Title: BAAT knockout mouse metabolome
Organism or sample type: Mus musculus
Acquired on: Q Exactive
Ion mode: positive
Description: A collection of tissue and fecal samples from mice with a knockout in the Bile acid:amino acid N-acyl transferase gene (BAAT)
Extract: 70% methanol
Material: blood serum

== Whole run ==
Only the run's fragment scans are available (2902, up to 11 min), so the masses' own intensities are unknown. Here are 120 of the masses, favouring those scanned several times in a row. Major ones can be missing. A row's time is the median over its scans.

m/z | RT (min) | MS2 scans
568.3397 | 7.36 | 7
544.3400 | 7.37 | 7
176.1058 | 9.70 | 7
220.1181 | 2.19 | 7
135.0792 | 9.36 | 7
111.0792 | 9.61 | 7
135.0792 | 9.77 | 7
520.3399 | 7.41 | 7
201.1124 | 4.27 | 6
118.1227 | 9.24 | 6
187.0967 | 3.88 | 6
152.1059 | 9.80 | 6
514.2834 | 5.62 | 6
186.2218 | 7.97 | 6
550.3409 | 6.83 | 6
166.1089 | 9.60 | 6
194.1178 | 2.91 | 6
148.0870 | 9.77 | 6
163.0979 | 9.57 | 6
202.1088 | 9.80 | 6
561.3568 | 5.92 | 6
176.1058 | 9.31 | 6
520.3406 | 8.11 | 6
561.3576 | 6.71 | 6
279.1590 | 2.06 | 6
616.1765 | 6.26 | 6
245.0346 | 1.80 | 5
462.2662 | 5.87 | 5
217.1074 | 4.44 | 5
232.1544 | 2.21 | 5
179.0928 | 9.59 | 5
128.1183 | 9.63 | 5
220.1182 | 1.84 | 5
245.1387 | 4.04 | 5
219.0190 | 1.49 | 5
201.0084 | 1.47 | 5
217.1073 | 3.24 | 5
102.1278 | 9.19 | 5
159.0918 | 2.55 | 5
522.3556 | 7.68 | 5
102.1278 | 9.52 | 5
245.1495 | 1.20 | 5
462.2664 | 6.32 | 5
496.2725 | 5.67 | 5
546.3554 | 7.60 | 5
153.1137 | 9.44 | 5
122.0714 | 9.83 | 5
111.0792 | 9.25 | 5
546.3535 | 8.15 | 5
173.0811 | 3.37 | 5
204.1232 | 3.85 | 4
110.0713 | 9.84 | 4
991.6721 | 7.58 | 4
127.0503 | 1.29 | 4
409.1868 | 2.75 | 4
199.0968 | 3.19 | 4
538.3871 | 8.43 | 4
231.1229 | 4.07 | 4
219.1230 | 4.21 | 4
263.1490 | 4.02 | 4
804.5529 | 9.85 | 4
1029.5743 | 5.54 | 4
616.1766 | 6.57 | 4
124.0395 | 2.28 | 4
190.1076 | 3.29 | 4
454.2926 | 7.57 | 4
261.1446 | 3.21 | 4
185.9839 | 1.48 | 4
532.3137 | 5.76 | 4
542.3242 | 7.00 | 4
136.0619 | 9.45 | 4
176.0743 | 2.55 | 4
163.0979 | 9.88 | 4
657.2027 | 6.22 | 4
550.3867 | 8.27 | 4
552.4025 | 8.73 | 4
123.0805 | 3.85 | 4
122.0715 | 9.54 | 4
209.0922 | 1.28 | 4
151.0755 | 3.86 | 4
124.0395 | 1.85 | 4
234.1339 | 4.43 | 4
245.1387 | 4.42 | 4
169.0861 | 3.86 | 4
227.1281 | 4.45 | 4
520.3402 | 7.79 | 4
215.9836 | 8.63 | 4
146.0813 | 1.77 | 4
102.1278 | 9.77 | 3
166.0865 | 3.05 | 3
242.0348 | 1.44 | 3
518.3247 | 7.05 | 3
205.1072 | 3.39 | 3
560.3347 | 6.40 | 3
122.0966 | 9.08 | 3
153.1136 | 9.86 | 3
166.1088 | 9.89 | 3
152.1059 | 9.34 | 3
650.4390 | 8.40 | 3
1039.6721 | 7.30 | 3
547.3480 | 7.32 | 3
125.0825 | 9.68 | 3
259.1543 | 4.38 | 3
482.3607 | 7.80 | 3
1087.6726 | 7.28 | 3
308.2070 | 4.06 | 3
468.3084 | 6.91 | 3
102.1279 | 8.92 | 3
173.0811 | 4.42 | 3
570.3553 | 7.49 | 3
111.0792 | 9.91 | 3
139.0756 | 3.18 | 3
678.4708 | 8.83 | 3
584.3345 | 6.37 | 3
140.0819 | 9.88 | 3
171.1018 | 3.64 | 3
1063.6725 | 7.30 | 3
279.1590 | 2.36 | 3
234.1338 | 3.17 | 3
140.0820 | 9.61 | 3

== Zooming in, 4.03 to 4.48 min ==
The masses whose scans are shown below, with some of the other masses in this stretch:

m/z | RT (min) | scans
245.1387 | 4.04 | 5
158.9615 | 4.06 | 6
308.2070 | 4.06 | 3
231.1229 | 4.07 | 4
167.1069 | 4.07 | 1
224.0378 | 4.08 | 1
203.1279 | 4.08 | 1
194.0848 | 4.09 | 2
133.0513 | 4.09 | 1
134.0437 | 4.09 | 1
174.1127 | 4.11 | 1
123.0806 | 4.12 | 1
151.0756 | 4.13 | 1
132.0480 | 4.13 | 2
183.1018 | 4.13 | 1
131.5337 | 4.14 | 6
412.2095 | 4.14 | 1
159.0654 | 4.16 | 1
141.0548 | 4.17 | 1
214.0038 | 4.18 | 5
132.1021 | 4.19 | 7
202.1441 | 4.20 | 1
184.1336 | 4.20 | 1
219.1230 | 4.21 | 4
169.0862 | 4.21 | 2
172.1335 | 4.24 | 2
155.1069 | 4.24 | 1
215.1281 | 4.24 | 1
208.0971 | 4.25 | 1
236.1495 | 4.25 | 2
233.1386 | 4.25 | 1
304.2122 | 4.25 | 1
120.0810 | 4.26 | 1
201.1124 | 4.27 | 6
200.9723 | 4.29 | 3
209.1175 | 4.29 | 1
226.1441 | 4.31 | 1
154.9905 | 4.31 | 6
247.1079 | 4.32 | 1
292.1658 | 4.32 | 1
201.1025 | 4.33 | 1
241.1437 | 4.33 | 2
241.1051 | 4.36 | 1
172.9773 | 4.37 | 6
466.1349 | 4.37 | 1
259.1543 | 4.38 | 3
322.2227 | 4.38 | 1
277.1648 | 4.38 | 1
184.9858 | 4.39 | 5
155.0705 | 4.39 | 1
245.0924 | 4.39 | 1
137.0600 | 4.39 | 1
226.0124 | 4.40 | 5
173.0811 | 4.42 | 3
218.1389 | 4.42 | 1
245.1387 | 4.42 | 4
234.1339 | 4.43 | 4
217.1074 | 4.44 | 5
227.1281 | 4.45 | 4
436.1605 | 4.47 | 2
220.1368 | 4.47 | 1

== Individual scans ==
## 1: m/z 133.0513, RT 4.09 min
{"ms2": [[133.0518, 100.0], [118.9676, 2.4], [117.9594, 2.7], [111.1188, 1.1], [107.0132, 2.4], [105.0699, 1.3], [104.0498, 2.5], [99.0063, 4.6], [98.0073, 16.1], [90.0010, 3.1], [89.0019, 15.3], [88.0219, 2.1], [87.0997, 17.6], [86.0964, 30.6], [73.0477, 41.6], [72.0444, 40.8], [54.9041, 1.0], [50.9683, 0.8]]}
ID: Fragments with one fitting formula: 104.0498 C7H6N+, 72.0444 C3H6NO+. No formula scored well. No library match.

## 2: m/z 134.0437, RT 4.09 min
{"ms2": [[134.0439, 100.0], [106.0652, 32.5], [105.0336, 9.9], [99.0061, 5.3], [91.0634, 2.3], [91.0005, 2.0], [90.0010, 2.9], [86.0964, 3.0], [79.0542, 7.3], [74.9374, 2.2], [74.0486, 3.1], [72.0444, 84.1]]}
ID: Fragments with one fitting formula: 72.0444 C3H6NO+. No formula scored well. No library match.

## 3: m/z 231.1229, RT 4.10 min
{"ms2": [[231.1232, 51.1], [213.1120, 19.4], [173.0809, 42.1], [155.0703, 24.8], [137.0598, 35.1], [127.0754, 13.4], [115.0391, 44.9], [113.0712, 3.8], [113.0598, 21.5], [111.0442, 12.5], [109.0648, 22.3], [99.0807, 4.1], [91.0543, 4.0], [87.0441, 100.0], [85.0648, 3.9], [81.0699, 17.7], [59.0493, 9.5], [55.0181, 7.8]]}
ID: Ion formula C11H19O5+; adduct and structure open.
Fragment ions:
55.0181 C3H3O+ (loss of C8H16O4)
59.0493 C3H7O+ (loss of C8H12O4)
81.0699 C6H9+ (loss of C5H10O5)
87.0441 C4H7O2+ (loss of C7H12O3)
99.0807 C6H11O+ (loss of C5H8O4)
109.0648 C7H9O+ (loss of C4H10O4)
111.0442 C6H7O2+ (loss of C5H12O3)
113.0598 C6H9O2+ (loss of C5H10O3)
115.0391 C5H7O3+ (loss of C6H12O2)
127.0754 C7H11O2+ (loss of C4H8O3)
137.0598 C8H9O2+
155.0703 C8H11O3+ (loss of C3H8O2)
173.0809 C8H13O4+ (loss of C3H6O)
213.1120 C11H17O4+ (loss of H2O)
231.1232 precursor
Possible structures for C11H18O5 [M+H]+ (probability):
8% CC1(C)OCC2OC3OC(C)(C)OC3C2O1
6% CC1(C)OCC(C2OC(C)(C)OC2C=O)O1
6% CC1(C)OC2COC3OC(C)(C)OC3C2O1
80% not listed

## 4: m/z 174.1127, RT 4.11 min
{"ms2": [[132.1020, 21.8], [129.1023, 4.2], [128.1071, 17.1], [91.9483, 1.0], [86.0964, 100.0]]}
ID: Tentatively N-acetyl-l-leucine, CC(=O)NC(CC(C)C)C(=O)O or a related isomer (C8H15NO3, [M+H]+). Likely class: Carboxylic acids and derivatives.
Fragment ions:
86.0964 C5H12N+ (loss of C3H4O3)
128.1071 C7H14NO+ (loss of CH2O2)
132.1020 C6H14NO2+ (loss of C2H2O)

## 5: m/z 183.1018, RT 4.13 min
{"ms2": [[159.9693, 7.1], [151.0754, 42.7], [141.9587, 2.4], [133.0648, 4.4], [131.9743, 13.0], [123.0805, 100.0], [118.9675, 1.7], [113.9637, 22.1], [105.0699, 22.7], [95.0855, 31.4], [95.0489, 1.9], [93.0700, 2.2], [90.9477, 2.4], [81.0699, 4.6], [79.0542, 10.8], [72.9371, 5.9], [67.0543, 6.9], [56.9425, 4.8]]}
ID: Ion formula C10H15O3+; adduct and structure open. Possibly formed in the source.
Fragment ions:
67.0543 C5H7+ (loss of C5H8O3)
79.0542 C6H7+ (loss of C4H8O3)
81.0699 C6H9+ (loss of C4H6O3)
95.0855 C7H11+ (loss of C3H4O3)
105.0699 C8H9+ (loss of C2H6O3)
123.0805 C8H11O+ (loss of C2H4O2)
133.0648 C9H9O+
151.0754 C9H11O2+ (loss of CH4O)

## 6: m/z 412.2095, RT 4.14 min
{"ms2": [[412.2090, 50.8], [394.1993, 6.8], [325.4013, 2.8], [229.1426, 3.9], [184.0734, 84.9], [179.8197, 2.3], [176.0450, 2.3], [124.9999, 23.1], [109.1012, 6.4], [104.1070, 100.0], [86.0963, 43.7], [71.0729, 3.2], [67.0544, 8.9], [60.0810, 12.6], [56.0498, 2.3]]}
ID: Tentatively the lipid LPC 9:1;O (C17H34NO8P, [M+H]+).
Fragment ions:
60.0810 C3H10N+
67.0544 C5H7+
86.0963 C5H12N+
104.1070 C5H14NO+
109.1012 C8H13+
124.9999 C2H6O4P+
184.0734 C5H15NO4P+
394.1993 C17H33NO7P+ (loss of H2O)
412.2090 precursor

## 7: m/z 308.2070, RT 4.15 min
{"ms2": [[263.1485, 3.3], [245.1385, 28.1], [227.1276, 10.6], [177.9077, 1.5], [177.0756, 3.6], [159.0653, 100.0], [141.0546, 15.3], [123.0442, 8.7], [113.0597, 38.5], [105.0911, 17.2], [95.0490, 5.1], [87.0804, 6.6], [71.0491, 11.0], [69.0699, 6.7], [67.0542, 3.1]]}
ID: Ion C14H30NO6+, likely [M+NH4]+ of C14H26O6; structure open.
Fragment ions:
69.0699 C5H9+
71.0491 C4H7O+
87.0804 C5H11O+
95.0490 C6H7O+
105.0911 C5H13O2+
113.0597 C6H9O2+
123.0442 C7H7O2+
141.0546 C7H9O3+
159.0653 C7H11O4+
227.1276 C12H19O4+
245.1385 C12H21O5+

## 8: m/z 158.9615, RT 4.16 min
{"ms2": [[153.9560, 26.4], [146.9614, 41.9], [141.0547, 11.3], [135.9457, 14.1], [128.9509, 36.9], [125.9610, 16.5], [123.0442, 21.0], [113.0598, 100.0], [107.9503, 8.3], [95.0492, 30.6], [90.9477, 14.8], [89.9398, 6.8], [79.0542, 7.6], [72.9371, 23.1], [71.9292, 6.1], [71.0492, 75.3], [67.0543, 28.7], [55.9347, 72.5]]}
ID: Likely salt cluster ion.

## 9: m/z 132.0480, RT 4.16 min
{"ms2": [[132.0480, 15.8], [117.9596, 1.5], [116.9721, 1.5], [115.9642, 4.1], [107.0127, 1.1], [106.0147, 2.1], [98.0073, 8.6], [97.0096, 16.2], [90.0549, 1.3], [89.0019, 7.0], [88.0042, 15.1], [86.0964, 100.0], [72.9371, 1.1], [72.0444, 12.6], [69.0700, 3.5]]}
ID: Ion formula C5H10NOS+; adduct and structure open. Possibly formed in the source. Much of the strong signal is not assigned to this ion.

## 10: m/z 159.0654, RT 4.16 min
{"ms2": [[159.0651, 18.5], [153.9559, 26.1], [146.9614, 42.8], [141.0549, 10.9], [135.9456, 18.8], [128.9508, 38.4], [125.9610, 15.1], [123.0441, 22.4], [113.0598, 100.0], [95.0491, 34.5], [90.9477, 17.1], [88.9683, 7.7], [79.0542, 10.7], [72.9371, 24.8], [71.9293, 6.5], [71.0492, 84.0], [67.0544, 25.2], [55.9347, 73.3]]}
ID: Ion C7H11O4+, likely [M+H]+ of C7H10O4; structure open.
Fragment ions:
67.0544 C5H7+ (loss of C2H4O4)
71.0492 C4H7O+ (loss of C3H4O3)
79.0542 C6H7+ (loss of CH4O4)
95.0491 C6H7O+ (loss of CH2O2 + H2O)
113.0598 C6H9O2+ (loss of CH2O2)
123.0441 C7H7O2+ (loss of 2 H2O)
141.0549 C7H9O3+ (loss of H2O)
159.0651 precursor

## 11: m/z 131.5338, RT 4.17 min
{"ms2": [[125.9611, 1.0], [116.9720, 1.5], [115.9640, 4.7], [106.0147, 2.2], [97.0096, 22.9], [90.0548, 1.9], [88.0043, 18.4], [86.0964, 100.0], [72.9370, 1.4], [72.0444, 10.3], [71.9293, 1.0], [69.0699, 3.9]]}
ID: No formula scored well. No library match.

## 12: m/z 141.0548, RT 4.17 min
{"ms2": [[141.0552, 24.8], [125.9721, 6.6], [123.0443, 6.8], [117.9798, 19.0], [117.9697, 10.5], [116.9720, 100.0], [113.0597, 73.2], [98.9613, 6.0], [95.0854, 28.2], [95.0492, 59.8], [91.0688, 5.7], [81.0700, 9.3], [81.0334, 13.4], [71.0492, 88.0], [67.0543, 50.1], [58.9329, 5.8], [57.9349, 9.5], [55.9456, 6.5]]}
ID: Appears at about the same time as scan 10, and together they fit one molecule, C7H10O4, as [M+H]+ there and [M+H-H2O]+ here. The ion is then C7H9O3+.
Fragment ions:
67.0543 C5H7+ (loss of C2H2O3)
71.0492 C4H7O+ (loss of C3H2O2)
81.0334 C5H5O+ (loss of C2H4O2)
95.0492 C6H7O+ (loss of CH2O2)
113.0597 C6H9O2+ (loss of CO)
123.0443 C7H7O2+ (loss of H2O)
141.0552 precursor

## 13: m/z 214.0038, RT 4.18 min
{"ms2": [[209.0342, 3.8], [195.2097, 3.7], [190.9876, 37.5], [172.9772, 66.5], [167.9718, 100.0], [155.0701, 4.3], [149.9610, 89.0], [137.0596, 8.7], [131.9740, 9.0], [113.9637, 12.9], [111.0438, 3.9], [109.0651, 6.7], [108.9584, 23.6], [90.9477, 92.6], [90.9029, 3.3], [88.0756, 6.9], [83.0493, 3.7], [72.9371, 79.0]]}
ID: Likely inorganic or metal-containing ion.

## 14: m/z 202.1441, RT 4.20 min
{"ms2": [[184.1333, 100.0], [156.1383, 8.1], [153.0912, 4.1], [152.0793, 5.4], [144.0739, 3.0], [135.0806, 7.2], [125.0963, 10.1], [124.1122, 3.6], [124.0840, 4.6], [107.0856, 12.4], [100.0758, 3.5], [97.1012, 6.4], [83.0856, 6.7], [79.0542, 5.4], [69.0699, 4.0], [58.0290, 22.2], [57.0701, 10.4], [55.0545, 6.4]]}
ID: [M+H]+ of C10H19NO3, probably 9-(methylamino)-9-oxononanoic acid, CNC(=O)CCCCCCCC(=O)O. Likely class: Fatty Acyls.
Fragment ions:
55.0545 C4H7+ (loss of C6H13NO3)
57.0701 C4H9+ (loss of C6H11NO3)
58.0290 C2H4NO+ (loss of C8H16O2)
69.0699 C5H9+ (loss of C5H11NO3)
79.0542 C6H7+
83.0856 C6H11+ (loss of C4H9NO3)
97.1012 C7H13+ (loss of C3H7NO3)
107.0856 C8H11+
125.0963 C8H13O+ (loss of C2H7NO2)
135.0806 C9H11O+
153.0912 C9H13O2+
156.1383 C9H18NO+ (loss of CH2O2)
184.1333 C10H18NO2+ (loss of H2O)
Possible structures for C10H19NO3 [M+H]+ (probability):
73% 9-(methylamino)-9-oxononanoic acid, CNC(=O)CCCCCCCC(=O)O
27% not listed

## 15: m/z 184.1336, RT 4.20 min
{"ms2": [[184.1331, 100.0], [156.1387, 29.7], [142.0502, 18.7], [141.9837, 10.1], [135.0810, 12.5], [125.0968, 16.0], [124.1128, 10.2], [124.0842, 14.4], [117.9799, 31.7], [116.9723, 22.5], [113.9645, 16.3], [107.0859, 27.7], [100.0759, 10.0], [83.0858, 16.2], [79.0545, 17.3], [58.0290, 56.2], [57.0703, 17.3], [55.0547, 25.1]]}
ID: Appears at about the same time as scan 14, and together they fit one molecule, C10H19NO3, as [M+H]+ there and [M+H-H2O]+ here. [M+H-H2O]+ of C10H19NO3, probably 9-(methylamino)-9-oxononanoic acid, CNC(=O)CCCCCCCC(=O)O.
Fragment ions:
55.0547 C4H7+ (loss of C6H11NO2)
57.0703 C4H9+ (loss of C6H9NO2)
58.0290 C2H4NO+ (loss of C8H14O)
79.0545 C6H7+ (loss of C4H11NO2)
83.0858 C6H11+ (loss of C4H7NO2)
100.0759 C5H10NO+ (loss of C5H8O)
107.0859 C8H11+ (loss of C2H7NO2)
124.1128 C8H14N+ (loss of C2H4O2)
125.0968 C8H13O+ (loss of C2H5NO)
135.0810 C9H11O+
156.1387 C9H18NO+ (loss of CO)
184.1331 precursor
Possible structures for C10H19NO3 [M+H-H2O]+ (probability):
71% 9-(methylamino)-9-oxononanoic acid, CNC(=O)CCCCCCCC(=O)O
29% not listed

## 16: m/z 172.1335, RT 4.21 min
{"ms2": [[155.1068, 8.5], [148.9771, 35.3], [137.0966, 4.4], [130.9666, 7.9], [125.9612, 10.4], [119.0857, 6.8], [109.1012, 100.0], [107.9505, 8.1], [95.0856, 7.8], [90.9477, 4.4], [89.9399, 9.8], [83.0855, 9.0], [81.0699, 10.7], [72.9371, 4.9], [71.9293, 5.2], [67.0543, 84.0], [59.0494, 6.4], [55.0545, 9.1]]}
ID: Ion C9H18NO2+, likely [M+NH4]+ of C9H14O2; structure open.
Fragment ions:
55.0545 C4H7+ (loss of C5H11NO2)
59.0494 C3H7O+ (loss of C6H11NO)
67.0543 C5H7+ (loss of C4H11NO2)
81.0699 C6H9+ (loss of C3H9NO2)
83.0855 C6H11+ (loss of C3H7NO2)
95.0856 C7H11+ (loss of C2H7NO2)
109.1012 C8H13+ (loss of CH5NO2)
119.0857 C9H11+ (loss of 2 H2O + NH3)
137.0966 C9H13O+ (loss of H2O + NH3)
155.1068 C9H15O2+ (loss of NH3)

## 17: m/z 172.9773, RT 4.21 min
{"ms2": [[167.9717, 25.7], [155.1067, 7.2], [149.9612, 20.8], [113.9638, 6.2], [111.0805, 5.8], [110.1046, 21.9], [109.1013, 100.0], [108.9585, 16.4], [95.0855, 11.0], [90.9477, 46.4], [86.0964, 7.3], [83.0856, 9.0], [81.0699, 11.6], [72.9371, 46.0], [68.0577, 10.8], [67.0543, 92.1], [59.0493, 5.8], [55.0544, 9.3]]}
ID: Likely inorganic or metal-containing ion. This scan alone may not settle the call.

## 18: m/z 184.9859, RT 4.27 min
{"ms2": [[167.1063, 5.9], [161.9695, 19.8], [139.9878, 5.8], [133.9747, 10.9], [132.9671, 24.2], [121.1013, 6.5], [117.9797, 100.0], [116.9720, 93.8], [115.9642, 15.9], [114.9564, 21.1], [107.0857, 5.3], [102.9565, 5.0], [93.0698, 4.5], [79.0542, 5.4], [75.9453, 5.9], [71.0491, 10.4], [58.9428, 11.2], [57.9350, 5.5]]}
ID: Likely inorganic or metal-containing ion.

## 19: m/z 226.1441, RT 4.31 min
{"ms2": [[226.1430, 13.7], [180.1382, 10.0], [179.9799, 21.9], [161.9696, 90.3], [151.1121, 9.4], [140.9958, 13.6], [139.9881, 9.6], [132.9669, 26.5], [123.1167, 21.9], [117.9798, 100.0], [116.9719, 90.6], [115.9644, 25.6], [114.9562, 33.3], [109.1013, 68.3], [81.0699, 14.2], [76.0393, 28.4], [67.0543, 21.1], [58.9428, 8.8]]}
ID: Ion formula C12H20NO3+; adduct and structure open. This scan alone may not settle the call. Much of the strong signal is not assigned to this ion.

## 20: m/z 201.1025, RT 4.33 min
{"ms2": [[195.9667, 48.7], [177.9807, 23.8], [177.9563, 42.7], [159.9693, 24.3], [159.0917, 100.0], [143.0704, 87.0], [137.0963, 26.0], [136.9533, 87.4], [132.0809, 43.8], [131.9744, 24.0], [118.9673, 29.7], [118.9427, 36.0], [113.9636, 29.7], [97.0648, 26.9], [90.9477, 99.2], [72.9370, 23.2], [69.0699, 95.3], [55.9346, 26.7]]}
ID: Ion formula C12H13N2O+; adduct and structure open. This scan alone may not settle the call. Much of the strong signal is not assigned to this ion.

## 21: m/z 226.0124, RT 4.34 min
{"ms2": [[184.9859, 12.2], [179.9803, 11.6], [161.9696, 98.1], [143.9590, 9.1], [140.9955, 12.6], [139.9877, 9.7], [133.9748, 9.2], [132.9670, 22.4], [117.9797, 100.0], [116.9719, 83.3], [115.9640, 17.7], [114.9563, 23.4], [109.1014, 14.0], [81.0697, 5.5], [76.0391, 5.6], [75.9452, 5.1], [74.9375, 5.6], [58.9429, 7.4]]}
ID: Likely inorganic or metal-containing ion.

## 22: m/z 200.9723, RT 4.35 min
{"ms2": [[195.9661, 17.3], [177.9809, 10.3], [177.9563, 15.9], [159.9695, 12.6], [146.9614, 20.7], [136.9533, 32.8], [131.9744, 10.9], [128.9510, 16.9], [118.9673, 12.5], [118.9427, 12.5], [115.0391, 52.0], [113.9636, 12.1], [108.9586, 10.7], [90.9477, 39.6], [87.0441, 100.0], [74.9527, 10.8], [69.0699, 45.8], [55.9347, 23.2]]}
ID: Reads as iron adduct ion (FeC5H7NO4+).

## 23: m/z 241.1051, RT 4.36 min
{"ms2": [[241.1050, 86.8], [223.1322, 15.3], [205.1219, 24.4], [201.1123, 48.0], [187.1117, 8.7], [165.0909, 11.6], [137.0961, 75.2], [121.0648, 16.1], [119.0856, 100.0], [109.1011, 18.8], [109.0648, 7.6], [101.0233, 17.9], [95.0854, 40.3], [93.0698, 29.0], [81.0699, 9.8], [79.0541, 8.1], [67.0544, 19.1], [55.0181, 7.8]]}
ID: Ion C10H18NaO5+, likely [M+Na]+ of C10H18O5; structure open. Another ion of the same compound would help confirm this.
Fragment ions:
55.0181 C3H3O+ (loss of C7H15NaO4)
67.0544 C5H7+ (loss of C5H11NaO5)
79.0541 C6H7+
81.0699 C6H9+ (loss of C4H9NaO5)
93.0698 C7H9+
95.0854 C7H11+ (loss of C3H7NaO5)
101.0233 C4H5O3+ (loss of C6H13NaO2)
109.0648 C7H9O+
109.1011 C8H13+ (loss of C2H5NaO5)
119.0856 C9H11+
121.0648 C8H9O+
137.0961 C9H13O+
165.0909 C10H13O2+
201.1123 C10H17O4+ (loss of HNaO)
241.1050 precursor

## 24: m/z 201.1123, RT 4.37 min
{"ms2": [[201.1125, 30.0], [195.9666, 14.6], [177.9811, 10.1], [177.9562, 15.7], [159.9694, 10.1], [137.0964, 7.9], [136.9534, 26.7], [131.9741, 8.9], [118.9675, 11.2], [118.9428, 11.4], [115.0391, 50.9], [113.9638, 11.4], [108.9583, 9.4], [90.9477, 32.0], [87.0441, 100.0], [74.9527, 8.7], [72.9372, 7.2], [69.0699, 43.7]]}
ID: Ion formula C10H17O4+; adduct and structure open.
Fragment ions:
69.0699 C5H9+ (loss of C5H8O4)
87.0441 C4H7O2+ (loss of C6H10O2)
115.0391 C5H7O3+ (loss of C5H10O)
137.0964 C9H13O+ (loss of CH2O2 + H2O)
201.1125 precursor
Possible structures for C10H16O4 [M+H]+ (probability):
15% 1,7-dioxacyclododecane-2,6-dione, O=C1CCCC(=O)OCCCCCO1
85% not listed

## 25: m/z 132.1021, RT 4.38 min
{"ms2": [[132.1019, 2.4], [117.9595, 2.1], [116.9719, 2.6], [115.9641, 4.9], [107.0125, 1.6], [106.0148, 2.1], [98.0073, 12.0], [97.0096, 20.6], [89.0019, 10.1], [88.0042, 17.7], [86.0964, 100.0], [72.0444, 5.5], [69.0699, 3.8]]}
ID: Ion C6H14NO2+, likely [M+H]+ of C6H13NO2; structure open. Likely class: Carboxylic acids and derivatives.
Fragment ions:
72.0444 C3H6NO+ (loss of C3H8O)
86.0964 C5H12N+ (loss of CH2O2)
132.1019 precursor
Possible structures for C6H13NO2 [M+H]+ (probability):
13% Leucine, CC(C)CC(N)C(=O)O
6% Isoleucine, CCC(C)C(N)C(=O)O
4% Norleucine, CCCCC(N)C(=O)O
77% not listed

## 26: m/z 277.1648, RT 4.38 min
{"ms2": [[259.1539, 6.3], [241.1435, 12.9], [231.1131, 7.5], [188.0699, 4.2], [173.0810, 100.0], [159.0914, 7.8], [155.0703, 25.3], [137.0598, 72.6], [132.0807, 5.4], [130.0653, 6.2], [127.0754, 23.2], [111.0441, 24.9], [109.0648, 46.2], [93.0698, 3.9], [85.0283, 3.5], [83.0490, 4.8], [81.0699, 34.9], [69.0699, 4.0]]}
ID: Best ion formula, uncertain: C13H25O6+. Another ion of the same compound would help confirm this.
Fragment ions:
69.0699 C5H9+
81.0699 C6H9+ (loss of C7H16O6)
83.0490 C5H7O+ (loss of C8H18O5)
109.0648 C7H9O+
111.0441 C6H7O2+
127.0754 C7H11O2+ (loss of C6H14O4)
137.0598 C8H9O2+
173.0810 C8H13O4+ (loss of C5H12O2)
241.1435 C13H21O4+ (loss of 2 H2O)
259.1539 C13H23O5+ (loss of H2O)

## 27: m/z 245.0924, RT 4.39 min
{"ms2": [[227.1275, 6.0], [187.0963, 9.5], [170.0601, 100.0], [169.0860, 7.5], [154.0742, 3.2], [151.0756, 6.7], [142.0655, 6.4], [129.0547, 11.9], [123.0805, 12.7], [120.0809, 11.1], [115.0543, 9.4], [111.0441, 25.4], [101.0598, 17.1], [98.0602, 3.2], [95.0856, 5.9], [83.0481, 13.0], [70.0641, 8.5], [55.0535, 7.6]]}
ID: Ion C13H13N2O3+, likely [M+H]+ of C13H12N2O3; structure open.
Fragment ions:
55.0535 C4H7+ (loss of C9H6N2O3)
70.0641 C4H8N+ (loss of C9H5NO3)
101.0598 C5H9O2+ (loss of C8H4N2O)
111.0441 C6H7O2+ (loss of C7H6N2O)
115.0543 C9H7+ (loss of C4H6N2O3)
120.0809 C8H10N+ (loss of C5H3NO3)
129.0547 C6H9O3+ (loss of C7H4N2)
142.0655 C10H8N+ (loss of C3H5NO3)
151.0756 C9H11O2+ (loss of C4H2N2O)
170.0601 C11H8NO+ (loss of C2H5NO2)

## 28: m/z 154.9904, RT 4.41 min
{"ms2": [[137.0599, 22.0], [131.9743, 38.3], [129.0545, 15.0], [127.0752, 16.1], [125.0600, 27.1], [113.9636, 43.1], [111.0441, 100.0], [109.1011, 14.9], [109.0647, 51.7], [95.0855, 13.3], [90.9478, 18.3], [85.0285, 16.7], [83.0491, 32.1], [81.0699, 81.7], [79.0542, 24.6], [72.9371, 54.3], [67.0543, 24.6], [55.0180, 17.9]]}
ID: Reads as iron adduct ion (FeC4H7N2O+). This scan alone may not settle the call.

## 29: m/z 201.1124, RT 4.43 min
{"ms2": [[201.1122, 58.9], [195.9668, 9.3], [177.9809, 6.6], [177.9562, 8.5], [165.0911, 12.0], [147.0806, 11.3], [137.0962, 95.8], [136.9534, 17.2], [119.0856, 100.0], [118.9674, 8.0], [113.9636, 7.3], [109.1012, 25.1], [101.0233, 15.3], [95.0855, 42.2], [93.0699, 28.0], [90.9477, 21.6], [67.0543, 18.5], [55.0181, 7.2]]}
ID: Ion formula C10H17O4+; adduct and structure open.
Fragment ions:
55.0181 C3H3O+ (loss of C7H14O3)
67.0543 C5H7+ (loss of C5H10O4)
93.0699 C7H9+ (loss of C3H8O4)
95.0855 C7H11+ (loss of C3H6O4)
101.0233 C4H5O3+ (loss of C6H12O)
109.1012 C8H13+ (loss of C2H4O4)
119.0856 C9H11+
137.0962 C9H13O+ (loss of CH2O2 + H2O)
147.0806 C10H11O+ (loss of 3 H2O)
165.0911 C10H13O2+ (loss of 2 H2O)
201.1122 precursor

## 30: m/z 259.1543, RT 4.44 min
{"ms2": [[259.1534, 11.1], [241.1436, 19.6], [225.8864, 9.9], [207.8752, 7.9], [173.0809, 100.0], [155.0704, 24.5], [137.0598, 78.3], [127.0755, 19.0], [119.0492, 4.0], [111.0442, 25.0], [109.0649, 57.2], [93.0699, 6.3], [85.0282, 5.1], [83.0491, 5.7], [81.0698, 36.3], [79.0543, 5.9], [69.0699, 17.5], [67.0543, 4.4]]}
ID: Ion formula C13H23O5+; adduct and structure open.
Fragment ions:
67.0543 C5H7+ (loss of C8H16O5)
69.0699 C5H9+ (loss of C8H14O5)
79.0543 C6H7+ (loss of C7H16O5)
81.0698 C6H9+ (loss of C7H14O5)
83.0491 C5H7O+ (loss of C8H16O4)
85.0282 C4H5O2+ (loss of C9H18O3)
93.0699 C7H9+ (loss of C6H14O5)
109.0649 C7H9O+ (loss of C6H14O4)
111.0442 C6H7O2+ (loss of C7H16O3)
119.0492 C8H7O+
127.0755 C7H11O2+ (loss of C6H12O3)
137.0598 C8H9O2+
155.0704 C8H11O3+ (loss of C5H12O2)
173.0809 C8H13O4+ (loss of C5H10O)
241.1436 C13H21O4+ (loss of H2O)
259.1534 precursor

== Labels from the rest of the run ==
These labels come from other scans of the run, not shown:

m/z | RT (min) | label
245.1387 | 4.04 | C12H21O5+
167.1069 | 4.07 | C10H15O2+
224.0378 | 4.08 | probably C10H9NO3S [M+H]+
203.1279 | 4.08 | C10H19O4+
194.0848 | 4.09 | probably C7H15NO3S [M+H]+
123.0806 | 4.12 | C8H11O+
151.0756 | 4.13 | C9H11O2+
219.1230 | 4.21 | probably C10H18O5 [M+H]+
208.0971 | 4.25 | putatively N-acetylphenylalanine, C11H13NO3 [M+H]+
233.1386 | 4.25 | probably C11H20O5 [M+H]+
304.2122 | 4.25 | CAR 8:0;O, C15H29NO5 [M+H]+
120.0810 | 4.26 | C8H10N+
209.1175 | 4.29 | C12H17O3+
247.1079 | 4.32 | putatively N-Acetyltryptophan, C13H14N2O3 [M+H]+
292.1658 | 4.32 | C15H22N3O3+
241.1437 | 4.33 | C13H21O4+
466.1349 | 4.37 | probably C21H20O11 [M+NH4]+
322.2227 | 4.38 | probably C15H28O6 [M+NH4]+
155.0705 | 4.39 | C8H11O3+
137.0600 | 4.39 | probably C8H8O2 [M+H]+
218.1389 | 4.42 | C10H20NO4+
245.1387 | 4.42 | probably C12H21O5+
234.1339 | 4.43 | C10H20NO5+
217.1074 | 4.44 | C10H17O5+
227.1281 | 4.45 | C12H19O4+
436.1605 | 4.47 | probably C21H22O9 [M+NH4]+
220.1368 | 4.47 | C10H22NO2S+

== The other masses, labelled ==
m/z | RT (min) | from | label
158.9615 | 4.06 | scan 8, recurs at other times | probably a salt cluster ion (perhaps background, or a peak's tail)
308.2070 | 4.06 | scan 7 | probably C14H26O6 [M+NH4]+
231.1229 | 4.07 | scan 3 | C11H19O5+
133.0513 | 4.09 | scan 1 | unknown
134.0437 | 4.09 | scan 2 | unknown
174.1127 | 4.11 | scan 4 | tentatively N-acetyl-l-leucine or an isomer, C8H15NO3 [M+H]+
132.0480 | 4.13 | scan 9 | probably C5H10NOS+ (the spectrum may be mixed)
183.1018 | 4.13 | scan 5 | C10H15O3+
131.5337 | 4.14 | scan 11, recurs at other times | unknown (perhaps background, or a peak's tail)
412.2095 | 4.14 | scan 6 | tentatively LPC 9:1;O, C17H34NO8P [M+H]+
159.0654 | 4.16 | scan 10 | probably C7H10O4 [M+H]+
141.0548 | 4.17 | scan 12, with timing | probably [M+H-H2O]+ of the molecule that gives 159.0654 (C7H10O4)
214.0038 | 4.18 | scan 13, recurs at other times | probably an inorganic or metal-containing ion (perhaps background, or a peak's tail)
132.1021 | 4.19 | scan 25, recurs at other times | probably C6H13NO2 [M+H]+ (perhaps background, or a peak's tail)
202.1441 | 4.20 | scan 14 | likely 9-(methylamino)-9-oxononanoic acid, C10H19NO3 [M+H]+
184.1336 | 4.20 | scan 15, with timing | probably [M+H-H2O]+ of the molecule that gives 202.1441 (likely 9-(methylamino)-9-oxononanoic acid)
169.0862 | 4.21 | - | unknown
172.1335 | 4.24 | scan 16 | probably C9H14O2 [M+NH4]+
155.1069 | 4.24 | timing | probably [M+H]+ of the molecule that gives 172.1335 (C9H14O2)
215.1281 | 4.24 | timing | probably [M+H-H2O]+ of the molecule that gives 233.1386 (C11H20O5)
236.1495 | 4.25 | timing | probably [M+NH4]+ of the molecule that gives 219.1230 (C10H18O5)
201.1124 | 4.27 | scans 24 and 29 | C10H17O4+
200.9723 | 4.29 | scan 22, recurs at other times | probably an iron adduct ion (perhaps background, or a peak's tail)
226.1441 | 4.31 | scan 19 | probably C12H20NO3+ (the spectrum may be mixed)
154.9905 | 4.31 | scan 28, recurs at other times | probably an iron adduct ion (perhaps background, or a peak's tail)
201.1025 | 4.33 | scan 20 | probably C12H13N2O+ (the spectrum may be mixed)
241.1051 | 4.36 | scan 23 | probably C10H18O5 [M+Na]+
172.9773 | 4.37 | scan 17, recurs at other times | probably an inorganic or metal-containing ion (perhaps background, or a peak's tail)
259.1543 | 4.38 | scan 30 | C13H23O5+
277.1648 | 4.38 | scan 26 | tentatively C13H25O6+
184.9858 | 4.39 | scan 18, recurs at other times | probably an inorganic or metal-containing ion (perhaps background, or a peak's tail)
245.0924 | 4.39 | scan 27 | probably C13H12N2O3 [M+H]+
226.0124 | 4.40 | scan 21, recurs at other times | probably an inorganic or metal-containing ion (perhaps background, or a peak's tail)
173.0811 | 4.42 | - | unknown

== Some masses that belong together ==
- At 4.16 min, 2 masses probably come from one molecule, C7H10O4: 159.0654 [M+H]+ and 141.0548 [M+H-H2O]+.
- At 4.20 min, 2 masses probably come from one molecule, likely 9-(methylamino)-9-oxononanoic acid (C10H19NO3): 202.1441 [M+H]+ and 184.1336 [M+H-H2O]+.
- At 4.21 min, 2 masses probably come from one molecule, C10H18O5: 219.1230 [M+H]+ and 236.1495 [M+NH4]+.
- At 4.24 min, 2 masses probably come from one molecule, C9H14O2: 172.1335 [M+NH4]+ and 155.1069 [M+H]+.
- At 4.25 min, 2 masses probably come from one molecule, C11H20O5: 233.1386 [M+H]+ and 215.1281 [M+H-H2O]+.